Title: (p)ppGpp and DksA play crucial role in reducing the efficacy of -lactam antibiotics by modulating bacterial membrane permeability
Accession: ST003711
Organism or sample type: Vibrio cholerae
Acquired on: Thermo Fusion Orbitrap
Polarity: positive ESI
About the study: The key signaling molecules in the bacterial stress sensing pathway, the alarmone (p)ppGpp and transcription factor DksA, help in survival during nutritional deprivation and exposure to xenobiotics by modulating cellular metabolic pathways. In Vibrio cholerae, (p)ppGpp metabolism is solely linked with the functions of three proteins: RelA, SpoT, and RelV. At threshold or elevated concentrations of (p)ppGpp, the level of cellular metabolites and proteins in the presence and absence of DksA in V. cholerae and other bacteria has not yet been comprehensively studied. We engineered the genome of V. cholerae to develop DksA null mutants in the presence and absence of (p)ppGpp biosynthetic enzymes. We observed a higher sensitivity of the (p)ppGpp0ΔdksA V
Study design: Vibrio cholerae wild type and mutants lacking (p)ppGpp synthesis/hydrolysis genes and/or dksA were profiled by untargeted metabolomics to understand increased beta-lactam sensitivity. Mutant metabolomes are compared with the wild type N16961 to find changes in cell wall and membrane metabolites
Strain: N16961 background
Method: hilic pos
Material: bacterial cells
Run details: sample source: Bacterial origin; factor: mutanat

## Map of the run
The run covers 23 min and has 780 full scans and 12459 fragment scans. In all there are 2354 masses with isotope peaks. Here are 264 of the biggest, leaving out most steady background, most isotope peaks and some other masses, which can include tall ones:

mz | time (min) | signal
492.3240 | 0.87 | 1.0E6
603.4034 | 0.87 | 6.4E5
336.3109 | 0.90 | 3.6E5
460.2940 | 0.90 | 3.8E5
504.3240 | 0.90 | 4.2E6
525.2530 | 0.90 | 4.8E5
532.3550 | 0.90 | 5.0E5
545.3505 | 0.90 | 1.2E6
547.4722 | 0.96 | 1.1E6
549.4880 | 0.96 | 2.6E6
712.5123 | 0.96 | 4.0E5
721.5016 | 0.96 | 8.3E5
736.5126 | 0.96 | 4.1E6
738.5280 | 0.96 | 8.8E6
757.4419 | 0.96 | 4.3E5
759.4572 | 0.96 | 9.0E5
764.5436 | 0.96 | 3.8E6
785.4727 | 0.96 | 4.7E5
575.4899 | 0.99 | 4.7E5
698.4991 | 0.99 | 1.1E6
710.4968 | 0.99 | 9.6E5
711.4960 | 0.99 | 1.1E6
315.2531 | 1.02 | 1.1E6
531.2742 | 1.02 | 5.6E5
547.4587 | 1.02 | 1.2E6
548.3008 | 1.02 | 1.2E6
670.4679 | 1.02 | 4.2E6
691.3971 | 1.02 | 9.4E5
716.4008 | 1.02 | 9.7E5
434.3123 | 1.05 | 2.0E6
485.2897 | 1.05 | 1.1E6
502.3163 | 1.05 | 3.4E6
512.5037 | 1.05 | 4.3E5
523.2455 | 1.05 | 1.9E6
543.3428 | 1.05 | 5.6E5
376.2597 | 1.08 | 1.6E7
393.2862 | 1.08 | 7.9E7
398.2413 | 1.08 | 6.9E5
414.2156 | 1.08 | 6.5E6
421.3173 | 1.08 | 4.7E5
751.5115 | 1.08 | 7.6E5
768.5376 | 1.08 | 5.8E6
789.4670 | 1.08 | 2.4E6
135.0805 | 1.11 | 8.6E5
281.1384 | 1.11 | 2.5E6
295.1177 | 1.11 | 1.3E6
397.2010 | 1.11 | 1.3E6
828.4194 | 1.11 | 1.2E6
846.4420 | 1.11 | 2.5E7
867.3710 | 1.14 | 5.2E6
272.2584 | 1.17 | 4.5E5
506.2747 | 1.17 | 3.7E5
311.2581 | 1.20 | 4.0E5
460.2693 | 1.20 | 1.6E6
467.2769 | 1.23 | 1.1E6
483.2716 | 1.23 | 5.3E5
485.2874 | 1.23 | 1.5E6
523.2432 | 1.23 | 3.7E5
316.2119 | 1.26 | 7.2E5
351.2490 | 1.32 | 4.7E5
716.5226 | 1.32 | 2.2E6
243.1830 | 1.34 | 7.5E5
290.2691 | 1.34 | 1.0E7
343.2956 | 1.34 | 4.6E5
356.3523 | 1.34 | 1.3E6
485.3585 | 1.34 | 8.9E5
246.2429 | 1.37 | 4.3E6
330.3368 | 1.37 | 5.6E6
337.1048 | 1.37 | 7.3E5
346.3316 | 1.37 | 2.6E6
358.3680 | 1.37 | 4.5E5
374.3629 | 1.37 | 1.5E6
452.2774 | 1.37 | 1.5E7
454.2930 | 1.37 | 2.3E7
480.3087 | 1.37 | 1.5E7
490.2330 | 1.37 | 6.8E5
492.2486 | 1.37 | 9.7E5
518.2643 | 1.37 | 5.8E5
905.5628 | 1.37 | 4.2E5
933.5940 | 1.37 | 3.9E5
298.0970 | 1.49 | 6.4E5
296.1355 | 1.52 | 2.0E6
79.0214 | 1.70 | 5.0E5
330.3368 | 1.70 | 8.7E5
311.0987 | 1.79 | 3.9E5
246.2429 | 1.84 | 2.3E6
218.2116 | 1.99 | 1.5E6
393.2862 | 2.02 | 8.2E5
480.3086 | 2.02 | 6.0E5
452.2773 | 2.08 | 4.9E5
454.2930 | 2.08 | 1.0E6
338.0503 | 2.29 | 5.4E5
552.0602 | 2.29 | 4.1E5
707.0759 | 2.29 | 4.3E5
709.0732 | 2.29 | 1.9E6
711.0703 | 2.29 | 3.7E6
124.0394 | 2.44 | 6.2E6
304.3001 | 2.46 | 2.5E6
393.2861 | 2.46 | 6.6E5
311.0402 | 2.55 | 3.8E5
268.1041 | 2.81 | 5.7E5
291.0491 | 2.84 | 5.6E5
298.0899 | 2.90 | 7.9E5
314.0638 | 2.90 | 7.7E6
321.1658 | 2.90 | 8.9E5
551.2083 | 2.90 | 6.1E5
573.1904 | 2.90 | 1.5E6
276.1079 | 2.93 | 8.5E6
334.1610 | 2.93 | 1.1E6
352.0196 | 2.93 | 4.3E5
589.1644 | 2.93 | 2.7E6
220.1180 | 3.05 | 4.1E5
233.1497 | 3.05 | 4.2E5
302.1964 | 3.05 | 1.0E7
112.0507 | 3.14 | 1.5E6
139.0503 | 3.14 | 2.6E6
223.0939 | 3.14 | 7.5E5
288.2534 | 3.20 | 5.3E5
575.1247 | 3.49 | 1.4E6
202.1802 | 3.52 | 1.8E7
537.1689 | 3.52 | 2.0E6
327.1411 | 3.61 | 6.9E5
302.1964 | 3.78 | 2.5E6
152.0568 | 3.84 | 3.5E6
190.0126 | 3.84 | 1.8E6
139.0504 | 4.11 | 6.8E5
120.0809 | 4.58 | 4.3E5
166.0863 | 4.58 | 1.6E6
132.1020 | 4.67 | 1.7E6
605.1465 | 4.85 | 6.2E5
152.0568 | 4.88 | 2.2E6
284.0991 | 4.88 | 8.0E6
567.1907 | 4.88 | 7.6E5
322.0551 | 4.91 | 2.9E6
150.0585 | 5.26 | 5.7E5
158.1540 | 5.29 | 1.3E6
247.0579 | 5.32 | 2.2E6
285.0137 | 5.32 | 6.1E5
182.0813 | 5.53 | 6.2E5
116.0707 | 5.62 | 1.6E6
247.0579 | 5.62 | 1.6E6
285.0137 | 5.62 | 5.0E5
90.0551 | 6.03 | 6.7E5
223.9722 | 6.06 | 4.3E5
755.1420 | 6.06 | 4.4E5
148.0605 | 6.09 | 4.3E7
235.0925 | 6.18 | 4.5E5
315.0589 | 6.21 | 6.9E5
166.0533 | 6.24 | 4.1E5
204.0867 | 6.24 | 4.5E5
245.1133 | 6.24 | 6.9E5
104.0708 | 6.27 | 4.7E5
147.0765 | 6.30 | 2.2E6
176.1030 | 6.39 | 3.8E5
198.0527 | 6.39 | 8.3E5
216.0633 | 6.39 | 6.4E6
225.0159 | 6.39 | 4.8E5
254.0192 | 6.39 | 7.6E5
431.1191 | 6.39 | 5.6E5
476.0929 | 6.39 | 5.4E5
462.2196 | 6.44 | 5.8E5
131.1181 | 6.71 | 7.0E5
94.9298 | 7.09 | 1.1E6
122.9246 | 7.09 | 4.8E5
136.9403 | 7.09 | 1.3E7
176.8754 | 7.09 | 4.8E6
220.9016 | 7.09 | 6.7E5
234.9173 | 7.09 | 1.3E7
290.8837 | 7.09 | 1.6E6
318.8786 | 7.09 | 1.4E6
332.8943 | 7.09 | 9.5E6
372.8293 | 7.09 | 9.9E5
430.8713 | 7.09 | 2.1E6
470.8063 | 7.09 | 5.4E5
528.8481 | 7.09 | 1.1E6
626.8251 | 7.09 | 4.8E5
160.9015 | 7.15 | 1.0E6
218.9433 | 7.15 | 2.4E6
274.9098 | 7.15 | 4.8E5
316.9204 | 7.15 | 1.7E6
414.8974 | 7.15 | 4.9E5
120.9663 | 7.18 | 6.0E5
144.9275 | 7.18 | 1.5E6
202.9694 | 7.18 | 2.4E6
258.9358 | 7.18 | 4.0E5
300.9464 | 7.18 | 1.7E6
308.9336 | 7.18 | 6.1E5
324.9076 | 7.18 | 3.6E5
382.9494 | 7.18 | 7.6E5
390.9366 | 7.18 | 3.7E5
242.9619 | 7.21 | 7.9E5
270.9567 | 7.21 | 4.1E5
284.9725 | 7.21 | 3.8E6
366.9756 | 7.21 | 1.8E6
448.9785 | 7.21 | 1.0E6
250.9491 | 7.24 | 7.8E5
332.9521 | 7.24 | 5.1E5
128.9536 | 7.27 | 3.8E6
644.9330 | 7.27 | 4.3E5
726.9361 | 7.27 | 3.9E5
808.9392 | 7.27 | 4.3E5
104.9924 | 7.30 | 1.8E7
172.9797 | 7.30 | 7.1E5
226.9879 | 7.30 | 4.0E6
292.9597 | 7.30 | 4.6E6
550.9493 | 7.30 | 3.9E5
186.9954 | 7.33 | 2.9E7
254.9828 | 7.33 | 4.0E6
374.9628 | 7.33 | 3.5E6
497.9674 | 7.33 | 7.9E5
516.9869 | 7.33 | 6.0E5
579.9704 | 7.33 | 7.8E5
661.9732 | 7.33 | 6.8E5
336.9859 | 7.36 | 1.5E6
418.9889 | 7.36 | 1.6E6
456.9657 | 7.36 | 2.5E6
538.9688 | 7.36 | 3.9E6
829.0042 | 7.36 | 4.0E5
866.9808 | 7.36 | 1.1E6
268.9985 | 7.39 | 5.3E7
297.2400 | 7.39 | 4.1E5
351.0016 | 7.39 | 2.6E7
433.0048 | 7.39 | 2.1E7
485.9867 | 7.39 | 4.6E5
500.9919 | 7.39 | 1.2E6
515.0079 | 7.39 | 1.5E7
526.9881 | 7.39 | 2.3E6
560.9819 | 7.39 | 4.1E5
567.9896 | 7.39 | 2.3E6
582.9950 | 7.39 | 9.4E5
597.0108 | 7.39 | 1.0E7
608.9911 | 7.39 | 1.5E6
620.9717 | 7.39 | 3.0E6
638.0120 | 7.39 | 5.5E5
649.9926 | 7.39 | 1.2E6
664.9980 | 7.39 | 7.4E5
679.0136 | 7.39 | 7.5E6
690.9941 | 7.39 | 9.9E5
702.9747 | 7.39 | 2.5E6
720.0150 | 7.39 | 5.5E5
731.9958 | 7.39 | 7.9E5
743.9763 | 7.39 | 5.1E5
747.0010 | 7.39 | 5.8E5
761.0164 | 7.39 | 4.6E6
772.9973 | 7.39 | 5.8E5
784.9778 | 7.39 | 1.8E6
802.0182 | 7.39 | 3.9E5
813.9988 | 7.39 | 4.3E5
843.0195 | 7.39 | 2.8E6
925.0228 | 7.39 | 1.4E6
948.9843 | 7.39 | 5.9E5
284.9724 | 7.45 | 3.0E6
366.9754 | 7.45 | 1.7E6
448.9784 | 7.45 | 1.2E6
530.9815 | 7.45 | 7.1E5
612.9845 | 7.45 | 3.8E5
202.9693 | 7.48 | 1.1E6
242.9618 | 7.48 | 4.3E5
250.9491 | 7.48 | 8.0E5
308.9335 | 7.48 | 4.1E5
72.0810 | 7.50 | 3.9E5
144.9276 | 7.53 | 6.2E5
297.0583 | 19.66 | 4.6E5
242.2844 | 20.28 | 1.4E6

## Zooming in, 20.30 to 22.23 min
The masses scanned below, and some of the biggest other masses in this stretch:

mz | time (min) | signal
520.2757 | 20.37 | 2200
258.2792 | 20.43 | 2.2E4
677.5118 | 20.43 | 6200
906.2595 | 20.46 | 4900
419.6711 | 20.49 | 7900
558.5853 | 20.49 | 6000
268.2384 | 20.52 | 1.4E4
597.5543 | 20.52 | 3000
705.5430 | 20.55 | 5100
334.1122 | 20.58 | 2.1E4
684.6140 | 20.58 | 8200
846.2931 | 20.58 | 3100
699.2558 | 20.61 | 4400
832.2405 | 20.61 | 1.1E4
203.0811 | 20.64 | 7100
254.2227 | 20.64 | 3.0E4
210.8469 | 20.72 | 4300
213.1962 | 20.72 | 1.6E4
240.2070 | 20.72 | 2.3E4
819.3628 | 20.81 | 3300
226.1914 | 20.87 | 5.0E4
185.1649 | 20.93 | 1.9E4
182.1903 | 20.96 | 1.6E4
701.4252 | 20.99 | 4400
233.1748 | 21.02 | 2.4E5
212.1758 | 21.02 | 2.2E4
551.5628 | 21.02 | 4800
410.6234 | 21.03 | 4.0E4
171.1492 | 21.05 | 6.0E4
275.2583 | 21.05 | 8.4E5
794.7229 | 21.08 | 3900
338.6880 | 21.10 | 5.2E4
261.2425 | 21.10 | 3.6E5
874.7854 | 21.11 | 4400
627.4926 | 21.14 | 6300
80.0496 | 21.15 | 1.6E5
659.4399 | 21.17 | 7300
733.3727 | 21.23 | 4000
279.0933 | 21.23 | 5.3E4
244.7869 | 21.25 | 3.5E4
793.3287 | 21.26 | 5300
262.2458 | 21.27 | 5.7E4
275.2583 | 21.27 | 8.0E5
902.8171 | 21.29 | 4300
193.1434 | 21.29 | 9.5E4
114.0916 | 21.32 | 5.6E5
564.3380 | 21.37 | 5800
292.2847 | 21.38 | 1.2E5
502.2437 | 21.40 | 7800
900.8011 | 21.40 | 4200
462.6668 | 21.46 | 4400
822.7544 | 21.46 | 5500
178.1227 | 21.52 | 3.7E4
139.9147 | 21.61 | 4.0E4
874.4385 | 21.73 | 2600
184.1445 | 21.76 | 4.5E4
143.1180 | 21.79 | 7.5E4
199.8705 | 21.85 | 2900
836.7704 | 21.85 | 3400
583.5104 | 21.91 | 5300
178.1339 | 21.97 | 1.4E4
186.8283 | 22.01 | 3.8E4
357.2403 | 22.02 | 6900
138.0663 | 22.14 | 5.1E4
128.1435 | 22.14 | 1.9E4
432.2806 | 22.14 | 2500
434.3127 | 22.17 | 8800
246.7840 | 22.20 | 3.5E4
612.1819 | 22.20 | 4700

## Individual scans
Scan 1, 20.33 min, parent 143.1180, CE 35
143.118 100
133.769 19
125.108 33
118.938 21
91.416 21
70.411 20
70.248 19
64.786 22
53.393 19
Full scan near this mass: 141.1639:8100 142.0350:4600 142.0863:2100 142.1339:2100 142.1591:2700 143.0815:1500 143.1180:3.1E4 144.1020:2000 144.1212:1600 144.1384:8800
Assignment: The ion is C7H15N2O+. A better scan would help confirm this. Much of the strong signal is not assigned to this ion.

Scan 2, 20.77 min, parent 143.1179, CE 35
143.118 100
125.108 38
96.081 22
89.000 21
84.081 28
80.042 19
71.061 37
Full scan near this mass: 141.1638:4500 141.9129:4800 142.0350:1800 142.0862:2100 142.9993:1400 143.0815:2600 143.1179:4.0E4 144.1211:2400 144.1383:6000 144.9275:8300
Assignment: Likely formula C7H14N2O ([M+H]+, ion C7H15N2O+).
Assigned peaks:
- 71.061 C3H7N2+
- 84.081 C5H10N+
- 96.081 C6H10N+
- 125.108 C7H13N2+
- 143.118 C7H15N2O+ (precursor)

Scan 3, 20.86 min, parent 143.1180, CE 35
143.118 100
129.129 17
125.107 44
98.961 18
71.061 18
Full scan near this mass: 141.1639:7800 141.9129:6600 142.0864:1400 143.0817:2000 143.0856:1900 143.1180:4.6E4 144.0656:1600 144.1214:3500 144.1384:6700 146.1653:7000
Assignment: The ion is C7H15N2O+.
Assigned peaks:
- 71.061 C3H7N2+
- 125.107 C7H13N2+
- 143.118 C7H15N2O+ (precursor)

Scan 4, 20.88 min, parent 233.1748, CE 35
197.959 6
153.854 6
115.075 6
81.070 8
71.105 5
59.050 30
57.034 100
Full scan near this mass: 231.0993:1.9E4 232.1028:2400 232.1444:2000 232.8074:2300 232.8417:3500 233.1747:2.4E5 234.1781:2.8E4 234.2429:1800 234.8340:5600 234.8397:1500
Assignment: The ion is C12H25O4+.
Assigned peaks:
- 57.034 C3H5O+
- 59.050 C3H7O+
- 81.070 C6H9+
- 115.075 C6H11O2+
Possible structures (probability):
- 5% C=CCOCC(C)OCC(C)OCC(C)O as [M+H]+
- 5% Tetrapropylene glycol, CC(O)COC(C)COC(C)COC(C)CO as [M+H-H2O]+
- 90% something else

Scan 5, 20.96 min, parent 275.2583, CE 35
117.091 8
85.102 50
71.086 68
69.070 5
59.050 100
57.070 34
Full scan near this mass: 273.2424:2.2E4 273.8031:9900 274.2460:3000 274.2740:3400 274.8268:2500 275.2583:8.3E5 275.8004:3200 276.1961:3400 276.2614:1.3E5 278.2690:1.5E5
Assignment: Likely formula C16H34O3 ([M+H]+, ion C16H35O3+).
Assigned peaks:
- 57.070 C4H9+
- 59.050 C3H7O+
- 69.070 C5H9+
- 71.086 C5H11+
- 85.102 C6H13+
- 117.091 C6H13O2+
Possible structures for C16H34O3 [M+H]+ (probability):
- 11% 1-(1-decoxypropan-2-yloxy)propan-2-ol, CCCCCCCCCCOCC(C)OCC(C)O
- 8% CC(C)CCCC(C)CCOCC(C)OCC(C)O (in silico)
- 81% something else

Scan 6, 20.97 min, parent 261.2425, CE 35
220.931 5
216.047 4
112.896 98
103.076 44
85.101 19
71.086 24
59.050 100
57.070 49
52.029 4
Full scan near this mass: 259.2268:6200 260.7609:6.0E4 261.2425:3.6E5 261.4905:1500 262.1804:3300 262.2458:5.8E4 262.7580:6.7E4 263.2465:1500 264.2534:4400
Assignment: Likely formula C15H32O3 ([M+H]+, ion C15H33O3+). Class: Organooxygen compounds.
Assigned peaks:
- 57.070 C4H9+
- 59.050 C3H7O+
- 71.086 C5H11+
- 85.101 C6H13+
- 103.076 C5H11O2+
Possible structures for C15H32O3 [M+H]+ (probability):
- 45% 1-[2-(2-methoxyethoxy)ethoxy]decane, CCCCCCCCCCOCCOCCOC
- 55% something else

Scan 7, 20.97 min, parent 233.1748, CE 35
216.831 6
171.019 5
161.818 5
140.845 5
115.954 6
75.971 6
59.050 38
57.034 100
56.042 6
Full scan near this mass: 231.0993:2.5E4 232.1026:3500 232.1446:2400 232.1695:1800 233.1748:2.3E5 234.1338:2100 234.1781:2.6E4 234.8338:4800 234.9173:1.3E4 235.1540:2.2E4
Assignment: The ion is C12H25O4+.
Assigned peaks:
- 57.034 C3H5O+
- 59.050 C3H7O+
Possible structures (probability):
- 5% CC=COCC(C)OCC(C)OCC(C)O as [M+H]+
- 4% Tetrapropylene glycol, CC(O)COC(C)COC(C)COC(C)CO as [M+H-H2O]+
- 4% CC=COC(C)COCC(C)OCC(C)O as [M+H]+ (in silico)
- 87% something else

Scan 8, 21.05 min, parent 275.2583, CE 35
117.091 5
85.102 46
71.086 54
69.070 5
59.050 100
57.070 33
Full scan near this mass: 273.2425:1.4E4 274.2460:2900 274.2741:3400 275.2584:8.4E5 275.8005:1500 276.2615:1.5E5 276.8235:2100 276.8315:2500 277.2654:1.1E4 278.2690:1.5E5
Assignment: Likely formula C16H34O3 ([M+H]+, ion C16H35O3+).
Assigned peaks:
- 57.070 C4H9+
- 59.050 C3H7O+
- 69.070 C5H9+
- 71.086 C5H11+
- 85.102 C6H13+
- 117.091 C6H13O2+
Possible structures for C16H34O3 [M+H]+ (probability):
- 11% 1-(1-decoxypropan-2-yloxy)propan-2-ol, CCCCCCCCCCOCC(C)OCC(C)O
- 8% CC(C)CCCC(C)CCOCC(C)OCC(C)O (in silico)
- 81% something else

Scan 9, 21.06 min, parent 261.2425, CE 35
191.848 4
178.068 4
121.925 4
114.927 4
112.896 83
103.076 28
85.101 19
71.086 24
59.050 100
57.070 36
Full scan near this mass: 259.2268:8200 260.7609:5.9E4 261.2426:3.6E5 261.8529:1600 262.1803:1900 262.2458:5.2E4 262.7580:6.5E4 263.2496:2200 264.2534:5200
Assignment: Likely formula C15H32O3 ([M+H]+, ion C15H33O3+). Class: Organooxygen compounds.
Assigned peaks:
- 57.070 C4H9+
- 59.050 C3H7O+
- 71.086 C5H11+
- 85.101 C6H13+
- 103.076 C5H11O2+
Possible structures for C15H32O3 [M+H]+ (probability):
- 45% 1-[2-(2-methoxyethoxy)ethoxy]decane, CCCCCCCCCCOCCOCCOC
- 55% something else

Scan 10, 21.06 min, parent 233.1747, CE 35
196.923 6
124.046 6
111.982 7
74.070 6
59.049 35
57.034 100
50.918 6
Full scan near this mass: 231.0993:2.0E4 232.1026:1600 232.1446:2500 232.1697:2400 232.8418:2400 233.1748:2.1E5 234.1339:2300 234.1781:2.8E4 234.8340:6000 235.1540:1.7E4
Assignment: The ion is C12H25O4+.
Assigned peaks:
- 57.034 C3H5O+
- 59.049 C3H7O+

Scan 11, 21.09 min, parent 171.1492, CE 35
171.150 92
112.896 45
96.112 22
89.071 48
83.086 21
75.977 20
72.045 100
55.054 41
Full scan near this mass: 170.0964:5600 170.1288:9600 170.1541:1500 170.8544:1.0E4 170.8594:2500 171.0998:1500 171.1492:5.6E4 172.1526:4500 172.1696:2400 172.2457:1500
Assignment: Tentatively 3-Cyclohexyl-1,1-dimethylurea, CN(C)C(=O)NC1CCCCC1 (C9H18N2O, [M+H]+).
Assigned peaks:
- 55.054 C4H7+
- 72.045 C3H6NO+
- 83.086 C6H11+
- 89.071 C3H9N2O+
- 171.150 C9H19N2O+ (precursor)
Possible structures for C9H18N2O [M+H]+ (probability):
- 59% 3-Cyclohexyl-1,1-dimethylurea, CN(C)C(=O)NC1CCCCC1
- 5% N,N,4,4,6-pentamethyl-5,6-dihydro-1,3-oxazin-2-amine, CC1CC(C)(C)N=C(N(C)C)O1
- 36% something else

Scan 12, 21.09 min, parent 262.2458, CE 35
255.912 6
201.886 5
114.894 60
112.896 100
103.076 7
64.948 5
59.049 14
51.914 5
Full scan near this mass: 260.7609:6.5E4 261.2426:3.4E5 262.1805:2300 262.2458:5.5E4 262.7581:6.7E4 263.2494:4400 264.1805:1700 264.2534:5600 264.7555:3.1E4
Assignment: The ion is C15H33O3+. The selected precursor is its M+1 isotope peak. The spectrum may be mixed.

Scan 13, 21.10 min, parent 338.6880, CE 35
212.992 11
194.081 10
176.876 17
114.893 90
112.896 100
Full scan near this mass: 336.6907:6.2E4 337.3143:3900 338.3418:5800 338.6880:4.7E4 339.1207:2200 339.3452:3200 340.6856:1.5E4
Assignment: Reads as inorganic or metal-containing ion. A better scan would help confirm this.

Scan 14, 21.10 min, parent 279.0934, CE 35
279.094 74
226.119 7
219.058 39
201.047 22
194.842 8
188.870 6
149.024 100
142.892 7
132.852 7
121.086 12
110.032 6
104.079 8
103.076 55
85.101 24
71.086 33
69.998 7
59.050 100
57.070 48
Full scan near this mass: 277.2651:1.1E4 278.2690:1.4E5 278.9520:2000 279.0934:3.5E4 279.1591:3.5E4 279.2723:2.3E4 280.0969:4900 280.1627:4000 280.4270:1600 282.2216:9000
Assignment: Tentative composition C18H16OP+. The spectrum may be mixed.

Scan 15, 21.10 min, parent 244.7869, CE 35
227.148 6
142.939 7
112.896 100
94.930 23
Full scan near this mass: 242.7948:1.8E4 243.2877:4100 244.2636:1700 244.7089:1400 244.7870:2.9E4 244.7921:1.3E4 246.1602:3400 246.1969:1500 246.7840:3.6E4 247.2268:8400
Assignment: Reads as inorganic or metal-containing ion.

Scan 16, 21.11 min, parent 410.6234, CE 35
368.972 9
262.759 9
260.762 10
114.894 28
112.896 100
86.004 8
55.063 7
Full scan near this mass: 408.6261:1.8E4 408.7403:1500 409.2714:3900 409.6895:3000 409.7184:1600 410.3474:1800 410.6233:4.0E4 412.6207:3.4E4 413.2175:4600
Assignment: Reads as inorganic or metal-containing ion. A better scan would help confirm this.

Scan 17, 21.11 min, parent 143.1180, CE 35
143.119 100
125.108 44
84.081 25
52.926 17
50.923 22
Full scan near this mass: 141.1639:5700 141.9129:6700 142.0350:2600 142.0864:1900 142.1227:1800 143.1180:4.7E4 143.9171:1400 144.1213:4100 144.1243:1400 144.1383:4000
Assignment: Likely formula C7H14N2O ([M+H]+, ion C7H15N2O+).
Assigned peaks:
- 84.081 C5H10N+
- 125.108 C7H13N2+
- 143.119 C7H15N2O+ (precursor)

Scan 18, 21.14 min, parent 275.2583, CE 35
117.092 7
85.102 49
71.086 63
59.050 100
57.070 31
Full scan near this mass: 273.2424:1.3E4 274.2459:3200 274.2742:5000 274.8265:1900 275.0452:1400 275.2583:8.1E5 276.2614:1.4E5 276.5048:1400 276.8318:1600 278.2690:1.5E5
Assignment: Likely formula C16H34O3 ([M+H]+, ion C16H35O3+).
Assigned peaks:
- 57.070 C4H9+
- 59.050 C3H7O+
- 71.086 C5H11+
- 85.102 C6H13+
- 117.092 C6H13O2+
Possible structures for C16H34O3 [M+H]+ (probability):
- 11% 1-(1-decoxypropan-2-yloxy)propan-2-ol, CCCCCCCCCCOCC(C)OCC(C)O
- 8% CC(C)CCCC(C)CCOCC(C)OCC(C)O (in silico)
- 81% something else

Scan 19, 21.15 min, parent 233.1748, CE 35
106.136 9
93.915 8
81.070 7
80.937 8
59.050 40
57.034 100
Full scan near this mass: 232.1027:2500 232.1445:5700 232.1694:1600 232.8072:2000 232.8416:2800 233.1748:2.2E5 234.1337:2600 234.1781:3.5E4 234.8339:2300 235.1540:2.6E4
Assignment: The ion is C12H25O4+.
Assigned peaks:
- 57.034 C3H5O+
- 59.050 C3H7O+
- 81.070 C6H9+
Possible structures (probability):
- 5% C=CCOCC(C)OCC(C)OCC(C)O as [M+H]+
- 5% Tetrapropylene glycol, CC(O)COC(C)COC(C)COC(C)CO as [M+H-H2O]+
- 90% something else

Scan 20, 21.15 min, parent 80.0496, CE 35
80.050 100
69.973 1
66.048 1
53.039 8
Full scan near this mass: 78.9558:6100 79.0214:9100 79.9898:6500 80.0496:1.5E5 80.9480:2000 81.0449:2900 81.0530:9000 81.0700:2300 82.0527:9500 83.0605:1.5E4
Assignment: The ion is C5H6N+.
Assigned peaks:
- 53.039 C4H5+
- 80.050 C5H6N+ (precursor)

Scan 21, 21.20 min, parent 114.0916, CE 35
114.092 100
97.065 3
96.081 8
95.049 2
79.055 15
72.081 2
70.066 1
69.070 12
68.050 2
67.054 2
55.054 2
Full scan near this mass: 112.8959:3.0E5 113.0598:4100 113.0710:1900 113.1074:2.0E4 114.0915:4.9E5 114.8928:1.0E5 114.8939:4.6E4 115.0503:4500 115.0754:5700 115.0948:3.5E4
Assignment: The ion is C6H12NO+.
Assigned peaks:
- 55.054 C4H7+
- 67.054 C5H7+
- 68.050 C4H6N+
- 69.070 C5H9+
- 70.066 C4H8N+
- 72.081 C4H10N+
- 79.055 C6H7+
- 96.081 C6H10N+
- 97.065 C6H9O+
- 114.092 C6H12NO+ (precursor)

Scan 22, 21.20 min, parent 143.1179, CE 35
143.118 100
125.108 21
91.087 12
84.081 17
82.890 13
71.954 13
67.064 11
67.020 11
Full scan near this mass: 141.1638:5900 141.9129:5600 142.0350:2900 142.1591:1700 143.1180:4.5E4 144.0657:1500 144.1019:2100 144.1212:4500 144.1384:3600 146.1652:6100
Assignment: The ion is C7H15N2O+.
Assigned peaks:
- 84.081 C5H10N+
- 91.087 C3H11N2O+
- 125.108 C7H13N2+
- 143.118 C7H15N2O+ (precursor)

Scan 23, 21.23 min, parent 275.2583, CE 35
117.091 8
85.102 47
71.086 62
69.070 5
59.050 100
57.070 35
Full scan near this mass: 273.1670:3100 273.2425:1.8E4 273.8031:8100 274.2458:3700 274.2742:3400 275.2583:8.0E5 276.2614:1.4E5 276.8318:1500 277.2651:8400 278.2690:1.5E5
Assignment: Likely formula C16H34O3 ([M+H]+, ion C16H35O3+).
Assigned peaks:
- 57.070 C4H9+
- 59.050 C3H7O+
- 69.070 C5H9+
- 71.086 C5H11+
- 85.102 C6H13+
- 117.091 C6H13O2+
Possible structures for C16H34O3 [M+H]+ (probability):
- 11% 1-(1-decoxypropan-2-yloxy)propan-2-ol, CCCCCCCCCCOCC(C)OCC(C)O
- 8% CC(C)CCCC(C)CCOCC(C)OCC(C)O (in silico)
- 81% something else

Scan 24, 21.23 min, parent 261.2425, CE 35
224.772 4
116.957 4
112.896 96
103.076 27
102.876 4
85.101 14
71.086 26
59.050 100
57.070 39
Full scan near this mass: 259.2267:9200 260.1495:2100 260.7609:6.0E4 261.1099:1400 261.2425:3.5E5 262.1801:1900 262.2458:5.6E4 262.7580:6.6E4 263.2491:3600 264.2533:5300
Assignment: Likely formula C15H32O3 ([M+H]+, ion C15H33O3+). Class: Organooxygen compounds.
Assigned peaks:
- 57.070 C4H9+
- 59.050 C3H7O+
- 71.086 C5H11+
- 85.101 C6H13+
- 103.076 C5H11O2+
Possible structures for C15H32O3 [M+H]+ (probability):
- 45% 1-[2-(2-methoxyethoxy)ethoxy]decane, CCCCCCCCCCOCCOCCOC
- 55% something else

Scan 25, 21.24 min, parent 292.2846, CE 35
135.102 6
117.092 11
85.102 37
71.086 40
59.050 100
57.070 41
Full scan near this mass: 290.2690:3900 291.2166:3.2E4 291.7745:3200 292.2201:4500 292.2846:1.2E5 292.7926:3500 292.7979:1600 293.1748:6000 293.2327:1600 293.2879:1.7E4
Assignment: Likely formula C16H34O3 ([M+NH4]+, ion C16H38NO3+).
Assigned peaks:
- 57.070 C4H9+
- 59.050 C3H7O+
- 71.086 C5H11+
- 85.102 C6H13+
- 117.092 C6H13O2+
- 135.102 C6H15O3+

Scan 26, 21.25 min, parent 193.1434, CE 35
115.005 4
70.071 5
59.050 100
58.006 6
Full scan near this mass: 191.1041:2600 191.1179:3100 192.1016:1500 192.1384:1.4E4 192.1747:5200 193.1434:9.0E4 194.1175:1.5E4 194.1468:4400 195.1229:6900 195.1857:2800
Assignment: The ion is C9H21O4+.
Assigned peaks:
- 59.050 C3H7O+

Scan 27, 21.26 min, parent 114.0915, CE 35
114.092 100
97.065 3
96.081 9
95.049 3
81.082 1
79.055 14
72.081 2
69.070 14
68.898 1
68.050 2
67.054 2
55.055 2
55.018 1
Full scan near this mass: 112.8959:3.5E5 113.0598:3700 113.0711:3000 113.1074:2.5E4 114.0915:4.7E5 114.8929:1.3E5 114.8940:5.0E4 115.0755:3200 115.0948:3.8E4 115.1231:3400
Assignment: The ion is C6H12NO+.
Assigned peaks:
- 55.018 C3H3O+
- 55.055 C4H7+
- 67.054 C5H7+
- 68.050 C4H6N+
- 69.070 C5H9+
- 72.081 C4H10N+
- 79.055 C6H7+
- 96.081 C6H10N+
- 97.065 C6H9O+
- 114.092 C6H12NO+ (precursor)

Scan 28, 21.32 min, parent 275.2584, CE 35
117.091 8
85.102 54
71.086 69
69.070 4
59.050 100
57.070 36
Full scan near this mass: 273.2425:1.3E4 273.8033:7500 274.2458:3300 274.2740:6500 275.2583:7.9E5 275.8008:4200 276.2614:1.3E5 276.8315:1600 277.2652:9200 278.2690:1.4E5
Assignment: Likely formula C16H34O3 ([M+H]+, ion C16H35O3+).
Assigned peaks:
- 57.070 C4H9+
- 59.050 C3H7O+
- 69.070 C5H9+
- 71.086 C5H11+
- 85.102 C6H13+
- 117.091 C6H13O2+
Possible structures for C16H34O3 [M+H]+ (probability):
- 11% 1-(1-decoxypropan-2-yloxy)propan-2-ol, CCCCCCCCCCOCC(C)OCC(C)O
- 8% CC(C)CCCC(C)CCOCC(C)OCC(C)O (in silico)
- 81% something else

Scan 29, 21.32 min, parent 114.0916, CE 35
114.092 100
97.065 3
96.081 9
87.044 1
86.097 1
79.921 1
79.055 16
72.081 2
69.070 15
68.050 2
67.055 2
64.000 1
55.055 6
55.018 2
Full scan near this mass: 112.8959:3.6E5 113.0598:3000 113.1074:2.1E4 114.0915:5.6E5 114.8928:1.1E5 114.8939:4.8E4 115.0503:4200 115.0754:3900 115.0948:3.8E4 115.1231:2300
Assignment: The ion is C6H12NO+.
Assigned peaks:
- 55.018 C3H3O+
- 55.055 C4H7+
- 67.055 C5H7+
- 68.050 C4H6N+
- 69.070 C5H9+
- 72.081 C4H10N+
- 79.055 C6H7+
- 86.097 C5H12N+
- 96.081 C6H10N+
- 97.065 C6H9O+
- 114.092 C6H12NO+ (precursor)

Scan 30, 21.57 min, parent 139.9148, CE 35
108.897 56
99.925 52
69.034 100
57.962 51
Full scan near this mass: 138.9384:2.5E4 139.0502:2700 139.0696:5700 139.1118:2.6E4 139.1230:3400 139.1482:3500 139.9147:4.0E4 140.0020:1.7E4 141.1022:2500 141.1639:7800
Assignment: Reads as inorganic or metal-containing ion.

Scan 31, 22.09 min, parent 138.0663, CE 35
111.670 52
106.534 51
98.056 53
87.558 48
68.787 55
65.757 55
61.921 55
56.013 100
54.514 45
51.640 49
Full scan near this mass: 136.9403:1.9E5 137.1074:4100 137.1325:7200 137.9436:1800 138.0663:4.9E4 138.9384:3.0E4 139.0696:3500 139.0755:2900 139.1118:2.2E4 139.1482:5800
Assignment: The ion is C6H8N3O+. Much of the strong signal is not assigned to this ion.

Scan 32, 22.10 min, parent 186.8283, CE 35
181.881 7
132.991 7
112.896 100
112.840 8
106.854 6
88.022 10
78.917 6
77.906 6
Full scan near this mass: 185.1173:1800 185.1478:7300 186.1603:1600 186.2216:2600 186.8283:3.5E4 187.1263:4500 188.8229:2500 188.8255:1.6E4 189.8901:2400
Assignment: Reads as inorganic or metal-containing ion. A better scan would help confirm this.

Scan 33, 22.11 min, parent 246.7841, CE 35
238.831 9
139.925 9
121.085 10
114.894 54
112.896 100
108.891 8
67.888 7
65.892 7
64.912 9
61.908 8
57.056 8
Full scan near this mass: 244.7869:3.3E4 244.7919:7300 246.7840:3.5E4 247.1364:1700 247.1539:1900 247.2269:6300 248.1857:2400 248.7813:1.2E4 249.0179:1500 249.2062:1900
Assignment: Reads as inorganic or metal-containing ion.

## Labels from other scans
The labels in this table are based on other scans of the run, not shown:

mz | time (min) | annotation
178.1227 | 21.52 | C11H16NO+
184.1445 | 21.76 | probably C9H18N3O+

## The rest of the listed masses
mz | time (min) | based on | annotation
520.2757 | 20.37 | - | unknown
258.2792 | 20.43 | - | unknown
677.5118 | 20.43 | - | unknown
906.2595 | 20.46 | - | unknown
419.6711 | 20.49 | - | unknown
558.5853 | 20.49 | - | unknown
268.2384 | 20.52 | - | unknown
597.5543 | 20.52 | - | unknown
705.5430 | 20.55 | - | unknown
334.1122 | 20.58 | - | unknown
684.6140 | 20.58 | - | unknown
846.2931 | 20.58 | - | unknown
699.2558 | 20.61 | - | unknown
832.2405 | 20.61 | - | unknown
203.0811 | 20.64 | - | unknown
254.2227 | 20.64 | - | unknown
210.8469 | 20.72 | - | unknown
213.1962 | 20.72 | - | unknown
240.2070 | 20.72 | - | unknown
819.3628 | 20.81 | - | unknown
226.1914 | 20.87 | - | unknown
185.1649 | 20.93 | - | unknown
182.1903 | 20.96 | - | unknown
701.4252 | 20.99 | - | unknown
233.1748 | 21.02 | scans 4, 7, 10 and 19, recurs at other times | C12H25O4+ (perhaps background, or a peak's tail)
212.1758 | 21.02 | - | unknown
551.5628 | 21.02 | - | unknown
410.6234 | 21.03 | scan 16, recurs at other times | probably an inorganic or metal-containing ion (perhaps background, or a peak's tail)
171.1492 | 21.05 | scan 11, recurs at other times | tentatively 3-Cyclohexyl-1,1-dimethylurea, C9H18N2O [M+H]+ (perhaps background, or a peak's tail)
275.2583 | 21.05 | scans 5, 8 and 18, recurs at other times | probably C16H34O3 [M+H]+ (perhaps background, or a peak's tail)
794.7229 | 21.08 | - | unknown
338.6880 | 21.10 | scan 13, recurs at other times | probably an inorganic or metal-containing ion (perhaps background, or a peak's tail)
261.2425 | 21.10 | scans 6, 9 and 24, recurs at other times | probably C15H32O3 [M+H]+ (perhaps background, or a peak's tail)
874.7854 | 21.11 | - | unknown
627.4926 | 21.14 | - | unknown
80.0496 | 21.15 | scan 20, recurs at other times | C5H6N+ (perhaps background, or a peak's tail)
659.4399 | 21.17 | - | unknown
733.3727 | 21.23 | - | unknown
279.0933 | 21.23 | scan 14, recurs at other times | tentatively C18H16OP+ (the spectrum may be mixed) (perhaps background, or a peak's tail)
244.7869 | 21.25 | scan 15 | probably an inorganic or metal-containing ion
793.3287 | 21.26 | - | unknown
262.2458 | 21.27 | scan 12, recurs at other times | perhaps an isotope peak of C15H33O3+ (perhaps background, or a peak's tail)
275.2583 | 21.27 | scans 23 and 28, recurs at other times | probably C16H34O3 [M+H]+ (perhaps background, or a peak's tail)
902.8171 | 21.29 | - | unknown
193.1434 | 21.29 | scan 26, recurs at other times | C9H21O4+ (perhaps background, or a peak's tail)
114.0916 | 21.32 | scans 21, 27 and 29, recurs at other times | C6H12NO+ (perhaps background, or a peak's tail)
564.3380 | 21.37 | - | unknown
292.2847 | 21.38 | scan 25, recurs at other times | probably C16H34O3 [M+NH4]+ (perhaps background, or a peak's tail)
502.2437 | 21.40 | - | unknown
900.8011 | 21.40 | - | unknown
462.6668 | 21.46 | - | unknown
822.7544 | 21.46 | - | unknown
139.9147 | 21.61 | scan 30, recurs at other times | probably an inorganic or metal-containing ion (perhaps background, or a peak's tail)
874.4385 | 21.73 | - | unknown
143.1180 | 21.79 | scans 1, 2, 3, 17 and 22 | probably C7H14N2O [M+H]+
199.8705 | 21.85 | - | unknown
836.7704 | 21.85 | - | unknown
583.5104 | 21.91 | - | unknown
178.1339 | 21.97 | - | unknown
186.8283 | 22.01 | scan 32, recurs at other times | probably an inorganic or metal-containing ion (perhaps background, or a peak's tail)
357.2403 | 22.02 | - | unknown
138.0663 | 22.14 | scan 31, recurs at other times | probably C6H8N3O+ (the spectrum may be mixed) (perhaps background, or a peak's tail)
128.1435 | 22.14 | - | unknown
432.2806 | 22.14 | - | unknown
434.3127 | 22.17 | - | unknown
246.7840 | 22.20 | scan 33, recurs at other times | probably an inorganic or metal-containing ion (perhaps background, or a peak's tail)
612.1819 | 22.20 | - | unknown